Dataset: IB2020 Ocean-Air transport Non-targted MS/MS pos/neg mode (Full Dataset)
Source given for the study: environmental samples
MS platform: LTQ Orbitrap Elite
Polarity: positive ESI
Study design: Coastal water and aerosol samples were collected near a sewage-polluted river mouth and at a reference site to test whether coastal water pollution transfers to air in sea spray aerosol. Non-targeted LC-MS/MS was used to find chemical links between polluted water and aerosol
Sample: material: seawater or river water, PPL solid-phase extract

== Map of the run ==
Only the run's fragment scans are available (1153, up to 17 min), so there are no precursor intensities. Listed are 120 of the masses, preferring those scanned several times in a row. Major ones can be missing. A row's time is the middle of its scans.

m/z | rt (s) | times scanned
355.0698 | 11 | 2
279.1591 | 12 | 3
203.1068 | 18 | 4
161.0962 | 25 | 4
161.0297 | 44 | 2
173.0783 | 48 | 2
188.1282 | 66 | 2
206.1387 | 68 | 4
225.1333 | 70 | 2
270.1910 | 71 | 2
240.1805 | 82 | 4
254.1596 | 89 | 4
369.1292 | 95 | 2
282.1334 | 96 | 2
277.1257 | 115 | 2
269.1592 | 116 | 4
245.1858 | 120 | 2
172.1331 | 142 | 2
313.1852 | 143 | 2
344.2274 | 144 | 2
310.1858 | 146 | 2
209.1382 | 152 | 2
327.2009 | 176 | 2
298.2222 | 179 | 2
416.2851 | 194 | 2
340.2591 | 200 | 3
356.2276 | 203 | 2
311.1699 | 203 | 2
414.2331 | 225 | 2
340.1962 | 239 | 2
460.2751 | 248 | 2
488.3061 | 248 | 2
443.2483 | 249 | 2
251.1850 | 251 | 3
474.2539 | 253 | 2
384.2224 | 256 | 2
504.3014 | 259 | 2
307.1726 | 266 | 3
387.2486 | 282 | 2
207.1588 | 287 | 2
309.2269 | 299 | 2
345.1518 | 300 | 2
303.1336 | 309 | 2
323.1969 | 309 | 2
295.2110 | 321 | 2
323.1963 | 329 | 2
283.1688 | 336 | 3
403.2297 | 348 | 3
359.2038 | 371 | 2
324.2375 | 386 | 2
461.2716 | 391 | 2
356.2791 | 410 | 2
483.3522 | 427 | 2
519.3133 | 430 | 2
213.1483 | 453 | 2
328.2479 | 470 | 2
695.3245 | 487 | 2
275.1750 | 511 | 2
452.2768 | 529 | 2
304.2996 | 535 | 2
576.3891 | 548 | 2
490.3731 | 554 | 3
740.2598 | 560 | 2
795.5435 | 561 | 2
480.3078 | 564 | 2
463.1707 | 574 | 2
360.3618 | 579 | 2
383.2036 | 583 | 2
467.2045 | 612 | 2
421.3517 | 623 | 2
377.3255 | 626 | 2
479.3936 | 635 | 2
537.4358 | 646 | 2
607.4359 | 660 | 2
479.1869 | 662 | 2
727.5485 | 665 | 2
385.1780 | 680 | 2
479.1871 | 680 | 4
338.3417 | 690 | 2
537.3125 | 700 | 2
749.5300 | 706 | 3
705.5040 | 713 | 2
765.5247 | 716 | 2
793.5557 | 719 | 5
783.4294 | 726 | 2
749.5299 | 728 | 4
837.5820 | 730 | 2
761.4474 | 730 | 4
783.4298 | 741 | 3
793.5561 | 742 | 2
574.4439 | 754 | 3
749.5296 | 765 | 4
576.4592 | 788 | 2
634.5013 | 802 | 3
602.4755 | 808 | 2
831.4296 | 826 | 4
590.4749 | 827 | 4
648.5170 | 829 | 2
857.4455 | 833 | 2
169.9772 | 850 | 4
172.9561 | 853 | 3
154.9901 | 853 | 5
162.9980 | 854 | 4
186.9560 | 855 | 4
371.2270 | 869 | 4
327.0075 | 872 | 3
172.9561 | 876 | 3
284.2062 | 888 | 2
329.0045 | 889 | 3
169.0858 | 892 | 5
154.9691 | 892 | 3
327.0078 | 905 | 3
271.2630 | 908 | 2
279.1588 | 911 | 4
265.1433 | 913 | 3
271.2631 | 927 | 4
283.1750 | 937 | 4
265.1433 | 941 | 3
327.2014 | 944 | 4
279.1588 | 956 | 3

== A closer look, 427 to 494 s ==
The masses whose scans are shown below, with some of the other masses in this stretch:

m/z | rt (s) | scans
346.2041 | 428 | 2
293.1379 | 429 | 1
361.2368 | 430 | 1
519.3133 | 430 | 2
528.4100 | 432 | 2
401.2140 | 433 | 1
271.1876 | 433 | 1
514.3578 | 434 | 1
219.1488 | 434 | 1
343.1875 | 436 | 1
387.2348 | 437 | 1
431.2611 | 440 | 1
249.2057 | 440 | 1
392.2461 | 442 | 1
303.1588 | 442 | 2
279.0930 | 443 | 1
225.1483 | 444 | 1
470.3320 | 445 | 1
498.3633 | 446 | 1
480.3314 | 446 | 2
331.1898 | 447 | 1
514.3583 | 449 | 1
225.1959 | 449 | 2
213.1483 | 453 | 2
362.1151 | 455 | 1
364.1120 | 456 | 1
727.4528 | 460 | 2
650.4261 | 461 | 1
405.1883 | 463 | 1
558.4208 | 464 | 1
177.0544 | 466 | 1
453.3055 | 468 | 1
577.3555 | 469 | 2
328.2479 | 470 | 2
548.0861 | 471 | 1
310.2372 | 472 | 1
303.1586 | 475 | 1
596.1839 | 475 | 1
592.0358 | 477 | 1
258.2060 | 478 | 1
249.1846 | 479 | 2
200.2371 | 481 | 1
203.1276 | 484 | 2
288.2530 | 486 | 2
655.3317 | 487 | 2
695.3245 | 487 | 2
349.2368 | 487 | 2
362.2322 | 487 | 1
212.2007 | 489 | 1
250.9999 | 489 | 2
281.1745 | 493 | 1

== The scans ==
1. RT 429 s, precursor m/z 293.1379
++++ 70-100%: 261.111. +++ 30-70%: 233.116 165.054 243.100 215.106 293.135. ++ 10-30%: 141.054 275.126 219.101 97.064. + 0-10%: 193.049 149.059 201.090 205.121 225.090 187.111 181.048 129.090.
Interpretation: The ion is C16H21O5+. Estimated probability 1.00.
Peaks:
m/z 97.064 C6H9O+ (loss of C10H12O4)
m/z 129.090 C7H13O2+ (loss of C9H8O3)
m/z 141.054 C7H9O3+ (loss of C9H12O2)
m/z 149.059 C9H9O2+ (loss of C7H12O3)
m/z 165.054 C9H9O3+ (loss of C7H12O2)
m/z 181.048 C9H9O4+ (loss of C7H12O)
m/z 187.111 C13H15O+ (loss of C3H6O4)
m/z 193.049 C10H9O4+ (loss of C6H12O)
m/z 201.090 C13H13O2+ (loss of C3H8O3)
m/z 205.121 C13H17O2+ (loss of C3H4O3)
m/z 215.106 C14H15O2+ (loss of C2H6O3)
m/z 219.101 C13H15O3+ (loss of C3H6O2)
m/z 225.090 C15H13O2+
m/z 233.116 C14H17O3+ (loss of C2H4O2)
m/z 243.100 C15H15O3+
m/z 261.111 C15H17O4+ (loss of CH4O)
m/z 275.126 C16H19O4+ (loss of H2O)
m/z 293.135 C16H21O5+ precursor

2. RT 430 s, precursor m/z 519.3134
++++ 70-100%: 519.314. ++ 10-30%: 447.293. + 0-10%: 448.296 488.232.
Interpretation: Tentative composition C24H48NaO10+. Estimated probability 0.54.
Peaks:
m/z 447.293 C23H43O8+
m/z 519.314 C24H48NaO10+ precursor

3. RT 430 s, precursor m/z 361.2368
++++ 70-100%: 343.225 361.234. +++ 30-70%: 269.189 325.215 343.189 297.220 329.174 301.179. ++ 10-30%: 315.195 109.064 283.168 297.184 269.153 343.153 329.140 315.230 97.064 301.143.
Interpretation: The ion is C22H33O4+. Estimated probability 0.99.
Peaks:
m/z 97.064 C6H9O+
m/z 109.064 C7H9O+
m/z 269.189 C19H25O+ (loss of C3H8O3)
m/z 283.168 C19H23O2+
m/z 297.184 C20H25O2+
m/z 297.220 C21H29O+ (loss of CH2O2 + H2O)
m/z 301.179 C19H25O3+ (loss of C3H8O)
m/z 315.195 C20H27O3+ (loss of C2H6O)
m/z 315.230 C21H31O2+ (loss of CH2O2)
m/z 325.215 C22H29O2+ (loss of 2 H2O)
m/z 343.225 C22H31O3+ (loss of H2O)
m/z 361.234 C22H33O4+ precursor

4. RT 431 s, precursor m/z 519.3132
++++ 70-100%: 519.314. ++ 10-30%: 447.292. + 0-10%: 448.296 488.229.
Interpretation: Tentative composition C24H48NaO10+. Estimated probability 0.54.
Peaks:
m/z 447.292 C23H43O8+
m/z 519.314 C24H48NaO10+ precursor

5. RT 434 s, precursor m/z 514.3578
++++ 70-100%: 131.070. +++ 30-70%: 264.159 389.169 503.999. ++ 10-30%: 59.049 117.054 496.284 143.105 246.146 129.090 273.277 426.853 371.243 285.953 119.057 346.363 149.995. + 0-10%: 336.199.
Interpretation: The ion is C24H52NO10+. Estimated probability 0.98. Likely class: Organooxygen compounds. This scan alone may not settle the call.
Peaks:
m/z 59.049 C3H7O+
m/z 117.054 C5H9O3+
m/z 129.090 C7H13O2+
m/z 131.070 C6H11O3+
m/z 143.105 C8H15O2+
m/z 264.159 C15H22NO3+
m/z 273.277 C17H37O2+

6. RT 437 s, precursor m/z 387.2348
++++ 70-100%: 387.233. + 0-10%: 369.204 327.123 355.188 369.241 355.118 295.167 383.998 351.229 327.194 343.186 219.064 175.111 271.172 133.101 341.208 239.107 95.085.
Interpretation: Tentative composition C18H36NaO7+. This ion alone may not settle the call.

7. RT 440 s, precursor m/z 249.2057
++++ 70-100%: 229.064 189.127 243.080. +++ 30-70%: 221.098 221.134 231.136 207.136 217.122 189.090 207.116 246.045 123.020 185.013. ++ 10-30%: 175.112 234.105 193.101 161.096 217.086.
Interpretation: Tentative composition C13H29O4+. The call may need more than this one scan.

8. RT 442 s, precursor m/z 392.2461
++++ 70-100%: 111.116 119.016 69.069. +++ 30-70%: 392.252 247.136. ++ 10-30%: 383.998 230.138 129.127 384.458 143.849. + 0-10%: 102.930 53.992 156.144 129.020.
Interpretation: Tentative composition C19H38NO5S+. Estimated probability 0.65.
Peaks:
m/z 69.069 C5H9+
m/z 111.116 C8H15+
m/z 119.016 C4H7O2S+
m/z 129.127 C8H17O+
m/z 230.138 C11H20NO4+ (loss of C8H18OS)

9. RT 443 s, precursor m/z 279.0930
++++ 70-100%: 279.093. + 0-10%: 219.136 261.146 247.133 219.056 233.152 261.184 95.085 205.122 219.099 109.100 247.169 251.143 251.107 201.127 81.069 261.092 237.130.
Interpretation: Tentative composition C18H16OP+. The call may need more than this one scan.

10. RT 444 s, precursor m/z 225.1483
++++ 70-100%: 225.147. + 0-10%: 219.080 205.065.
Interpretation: The ion is C13H21O3+. This scan alone may not settle the call.

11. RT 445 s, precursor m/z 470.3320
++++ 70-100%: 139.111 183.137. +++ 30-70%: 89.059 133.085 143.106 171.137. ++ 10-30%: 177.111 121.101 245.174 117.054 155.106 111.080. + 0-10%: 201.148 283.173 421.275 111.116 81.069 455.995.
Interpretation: Likely formula C22H44O9 ([M+NH4]+, ion C22H48NO9+). Estimated probability 0.96. Likely class: Fatty Acyls.
Peaks:
m/z 81.069 C6H9+
m/z 89.059 C4H9O2+
m/z 111.080 C7H11O+
m/z 111.116 C8H15+
m/z 117.054 C5H9O3+
m/z 121.101 C9H13+
m/z 133.085 C6H13O3+
m/z 139.111 C9H15O+
m/z 143.106 C8H15O2+
m/z 155.106 C9H15O2+
m/z 171.137 C10H19O2+
m/z 177.111 C8H17O4+
m/z 183.137 C11H19O2+
m/z 201.148 C11H21O3+
m/z 245.174 C13H25O4+
m/z 283.173 C12H27O7+ (loss of C10H21NO2)

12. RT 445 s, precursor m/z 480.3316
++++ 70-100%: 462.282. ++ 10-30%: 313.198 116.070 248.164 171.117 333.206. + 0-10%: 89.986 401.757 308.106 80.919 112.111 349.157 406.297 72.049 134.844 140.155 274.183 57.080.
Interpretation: The ion is C27H46NO6+. This scan alone may not settle the call.

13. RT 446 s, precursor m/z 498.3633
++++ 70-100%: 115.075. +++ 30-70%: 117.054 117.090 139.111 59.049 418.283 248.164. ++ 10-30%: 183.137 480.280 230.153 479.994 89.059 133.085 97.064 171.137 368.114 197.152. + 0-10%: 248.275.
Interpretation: The ion is C24H52NO9+. Estimated probability 0.93. Likely class: Organooxygen compounds. This scan alone may not settle the call.
Peaks:
m/z 59.049 C3H7O+
m/z 89.059 C4H9O2+
m/z 97.064 C6H9O+
m/z 115.075 C6H11O2+
m/z 117.054 C5H9O3+
m/z 117.090 C6H13O2+
m/z 133.085 C6H13O3+
m/z 139.111 C9H15O+
m/z 171.137 C10H19O2+
m/z 183.137 C11H19O2+
m/z 197.152 C12H21O2+
m/z 230.153 C15H20NO+
m/z 248.164 C15H22NO2+

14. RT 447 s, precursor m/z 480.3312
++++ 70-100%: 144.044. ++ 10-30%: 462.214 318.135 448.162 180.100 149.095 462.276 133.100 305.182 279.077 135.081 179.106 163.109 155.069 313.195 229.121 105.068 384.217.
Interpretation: Tentative composition C27H46NO6+. Estimated probability 0.82.
Peaks:
m/z 133.100 C10H13+
m/z 135.081 C9H11O+
m/z 149.095 C10H13O+
m/z 155.069 C8H11O3+
m/z 179.106 C11H15O2+
m/z 180.100 C10H14NO2+
m/z 229.121 C15H17O2+

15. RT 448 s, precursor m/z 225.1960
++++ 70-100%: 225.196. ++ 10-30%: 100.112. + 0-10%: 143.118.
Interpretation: [M+H]+ of C13H24N2O: Dicyclohexylurea, O=C(NC1CCCCC1)NC1CCCCC1. Estimated probability 0.94. Likely class: Organic carbonic acids and derivatives.
Structure candidates for C13H24N2O [M+H]+, most likely first:
Dicyclohexylurea, O=C(NC1CCCCC1)NC1CCCCC1, p=0.94
none of these, p=0.06
Peaks:
m/z 100.112 C6H14N+ (*NC1CCCCC1)
m/z 143.118 C7H15N2O+ (*NC(=O)NC1CCCCC1)
m/z 225.196 C13H25N2O+ precursor

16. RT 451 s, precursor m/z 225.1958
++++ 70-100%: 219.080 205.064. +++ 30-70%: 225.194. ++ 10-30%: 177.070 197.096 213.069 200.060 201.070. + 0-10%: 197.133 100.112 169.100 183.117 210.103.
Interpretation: The ion is C13H25N2O+. This scan alone may not settle the call.

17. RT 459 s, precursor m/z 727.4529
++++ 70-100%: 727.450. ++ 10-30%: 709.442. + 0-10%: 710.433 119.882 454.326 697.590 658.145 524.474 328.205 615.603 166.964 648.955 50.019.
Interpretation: Tentative composition C41H63N2O9+. This scan alone may not settle the call.

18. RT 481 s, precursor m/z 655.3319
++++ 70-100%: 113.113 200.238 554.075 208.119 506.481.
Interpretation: The ion is C33H51O13+. This scan alone may not settle the call.

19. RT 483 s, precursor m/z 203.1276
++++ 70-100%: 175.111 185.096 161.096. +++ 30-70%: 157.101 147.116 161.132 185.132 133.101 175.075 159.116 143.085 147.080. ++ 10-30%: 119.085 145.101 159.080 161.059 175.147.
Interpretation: The ion is C10H19O4+. Possibly formed in the source.

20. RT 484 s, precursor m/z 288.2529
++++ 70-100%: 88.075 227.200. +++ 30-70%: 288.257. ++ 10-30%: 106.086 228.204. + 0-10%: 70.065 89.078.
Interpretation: [M+H]+ of C16H33NO3; a weak lead is Lauryl diethanolamide, CCCCCCCCCCCC(=O)N(CCO)CCO or something close to it. Estimated probability 0.61. Likely class: Fatty Acyls.
Peaks:
m/z 70.065 C4H8N+
m/z 88.075 C4H10NO+
m/z 106.086 C4H12NO2+ (loss of C12H22O)
m/z 227.200 C14H27O2+ (loss of C2H7NO)

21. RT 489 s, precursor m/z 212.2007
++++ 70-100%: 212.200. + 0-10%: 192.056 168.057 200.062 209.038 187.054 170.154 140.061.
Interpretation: Tentative composition C13H26NO+. This scan alone may not settle the call.

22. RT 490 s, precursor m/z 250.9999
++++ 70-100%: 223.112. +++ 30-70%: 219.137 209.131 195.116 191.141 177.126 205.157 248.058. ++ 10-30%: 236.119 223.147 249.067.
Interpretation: Tentative composition C6H14Cl2O4P+. This scan alone may not settle the call.

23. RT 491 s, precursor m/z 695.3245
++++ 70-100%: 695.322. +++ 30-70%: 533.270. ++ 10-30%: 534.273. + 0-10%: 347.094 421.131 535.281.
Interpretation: Tentative composition C33H52NaO14+.
Peaks:
m/z 347.094 C12H20NaO10+
m/z 533.270 C27H42NaO9+ (loss of C6H10O5)
m/z 695.322 C33H52NaO14+ precursor

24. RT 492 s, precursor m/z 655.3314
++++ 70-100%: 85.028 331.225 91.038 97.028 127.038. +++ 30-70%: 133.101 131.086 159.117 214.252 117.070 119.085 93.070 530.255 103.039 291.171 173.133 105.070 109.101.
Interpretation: Tentative composition C33H51O13+.
Peaks:
m/z 85.028 C4H5O2+
m/z 91.038 C3H7O3+
m/z 93.070 C7H9+
m/z 97.028 C5H5O2+
m/z 103.039 C4H7O3+
m/z 105.070 C8H9+
m/z 109.101 C8H13+
m/z 117.070 C9H9+
m/z 119.085 C9H11+
m/z 127.038 C6H7O3+
m/z 131.086 C10H11+
m/z 133.101 C10H13+
m/z 331.225 C21H31O3+

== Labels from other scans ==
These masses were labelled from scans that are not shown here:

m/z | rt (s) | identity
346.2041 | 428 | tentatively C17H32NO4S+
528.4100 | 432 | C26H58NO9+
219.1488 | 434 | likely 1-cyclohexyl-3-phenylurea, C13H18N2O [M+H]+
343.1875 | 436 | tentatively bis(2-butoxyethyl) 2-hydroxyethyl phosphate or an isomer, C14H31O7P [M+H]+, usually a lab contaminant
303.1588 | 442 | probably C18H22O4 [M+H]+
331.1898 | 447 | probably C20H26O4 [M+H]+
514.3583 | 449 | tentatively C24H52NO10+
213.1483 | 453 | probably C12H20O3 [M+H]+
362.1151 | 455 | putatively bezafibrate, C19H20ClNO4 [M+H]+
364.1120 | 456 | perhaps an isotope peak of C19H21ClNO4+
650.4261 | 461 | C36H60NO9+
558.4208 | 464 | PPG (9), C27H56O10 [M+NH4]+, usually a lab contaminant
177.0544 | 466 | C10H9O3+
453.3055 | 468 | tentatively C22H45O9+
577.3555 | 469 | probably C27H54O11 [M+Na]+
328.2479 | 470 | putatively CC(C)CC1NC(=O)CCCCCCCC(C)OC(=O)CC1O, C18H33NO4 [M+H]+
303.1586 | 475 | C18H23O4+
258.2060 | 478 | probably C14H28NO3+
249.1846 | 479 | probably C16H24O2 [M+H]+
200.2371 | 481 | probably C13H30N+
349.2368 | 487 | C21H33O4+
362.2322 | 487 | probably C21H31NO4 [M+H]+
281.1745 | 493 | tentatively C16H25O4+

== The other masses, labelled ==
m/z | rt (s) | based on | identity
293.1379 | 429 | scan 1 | C16H21O5+
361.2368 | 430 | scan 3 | C22H33O4+
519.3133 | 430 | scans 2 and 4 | tentatively C24H48NaO10+
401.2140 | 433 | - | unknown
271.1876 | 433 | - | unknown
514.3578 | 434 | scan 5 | probably C24H52NO10+
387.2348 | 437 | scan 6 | tentatively C18H36NaO7+
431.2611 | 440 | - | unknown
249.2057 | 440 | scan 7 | tentatively C13H29O4+
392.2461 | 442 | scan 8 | tentatively C19H38NO5S+
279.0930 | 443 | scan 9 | tentatively C18H16OP+
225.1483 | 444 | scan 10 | probably C13H21O3+
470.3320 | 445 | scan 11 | probably C22H44O9 [M+NH4]+
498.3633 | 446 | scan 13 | probably C24H52NO9+
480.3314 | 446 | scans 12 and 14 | probably C27H46NO6+
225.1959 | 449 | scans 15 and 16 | Dicyclohexylurea, C13H24N2O [M+H]+, usually a lab contaminant
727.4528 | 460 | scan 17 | tentatively C41H63N2O9+
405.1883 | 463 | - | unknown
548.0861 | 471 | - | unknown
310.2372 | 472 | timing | probably [M+H-H2O]+ of the molecule that gives 328.2479 (putatively CC(C)CC1NC(=O)CCCCCCCC(C)OC(=O)CC1O)
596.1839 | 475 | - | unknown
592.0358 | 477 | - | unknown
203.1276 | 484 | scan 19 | probably C10H19O4+
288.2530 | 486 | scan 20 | tentatively Lauryl diethanolamide or an isomer, C16H33NO3 [M+H]+, usually a lab contaminant
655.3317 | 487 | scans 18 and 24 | probably C33H51O13+
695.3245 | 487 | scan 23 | tentatively C33H52NaO14+
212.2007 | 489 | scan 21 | tentatively C13H26NO+
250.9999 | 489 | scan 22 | tentatively C6H14Cl2O4P+

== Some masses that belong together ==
- At 470 s, 2 masses probably come from one molecule, putatively CC(C)CC1NC(=O)CCCCCCCC(C)OC(=O)CC1O (C18H33NO4): 328.2479 [M+H]+ and 310.2372 [M+H-H2O]+.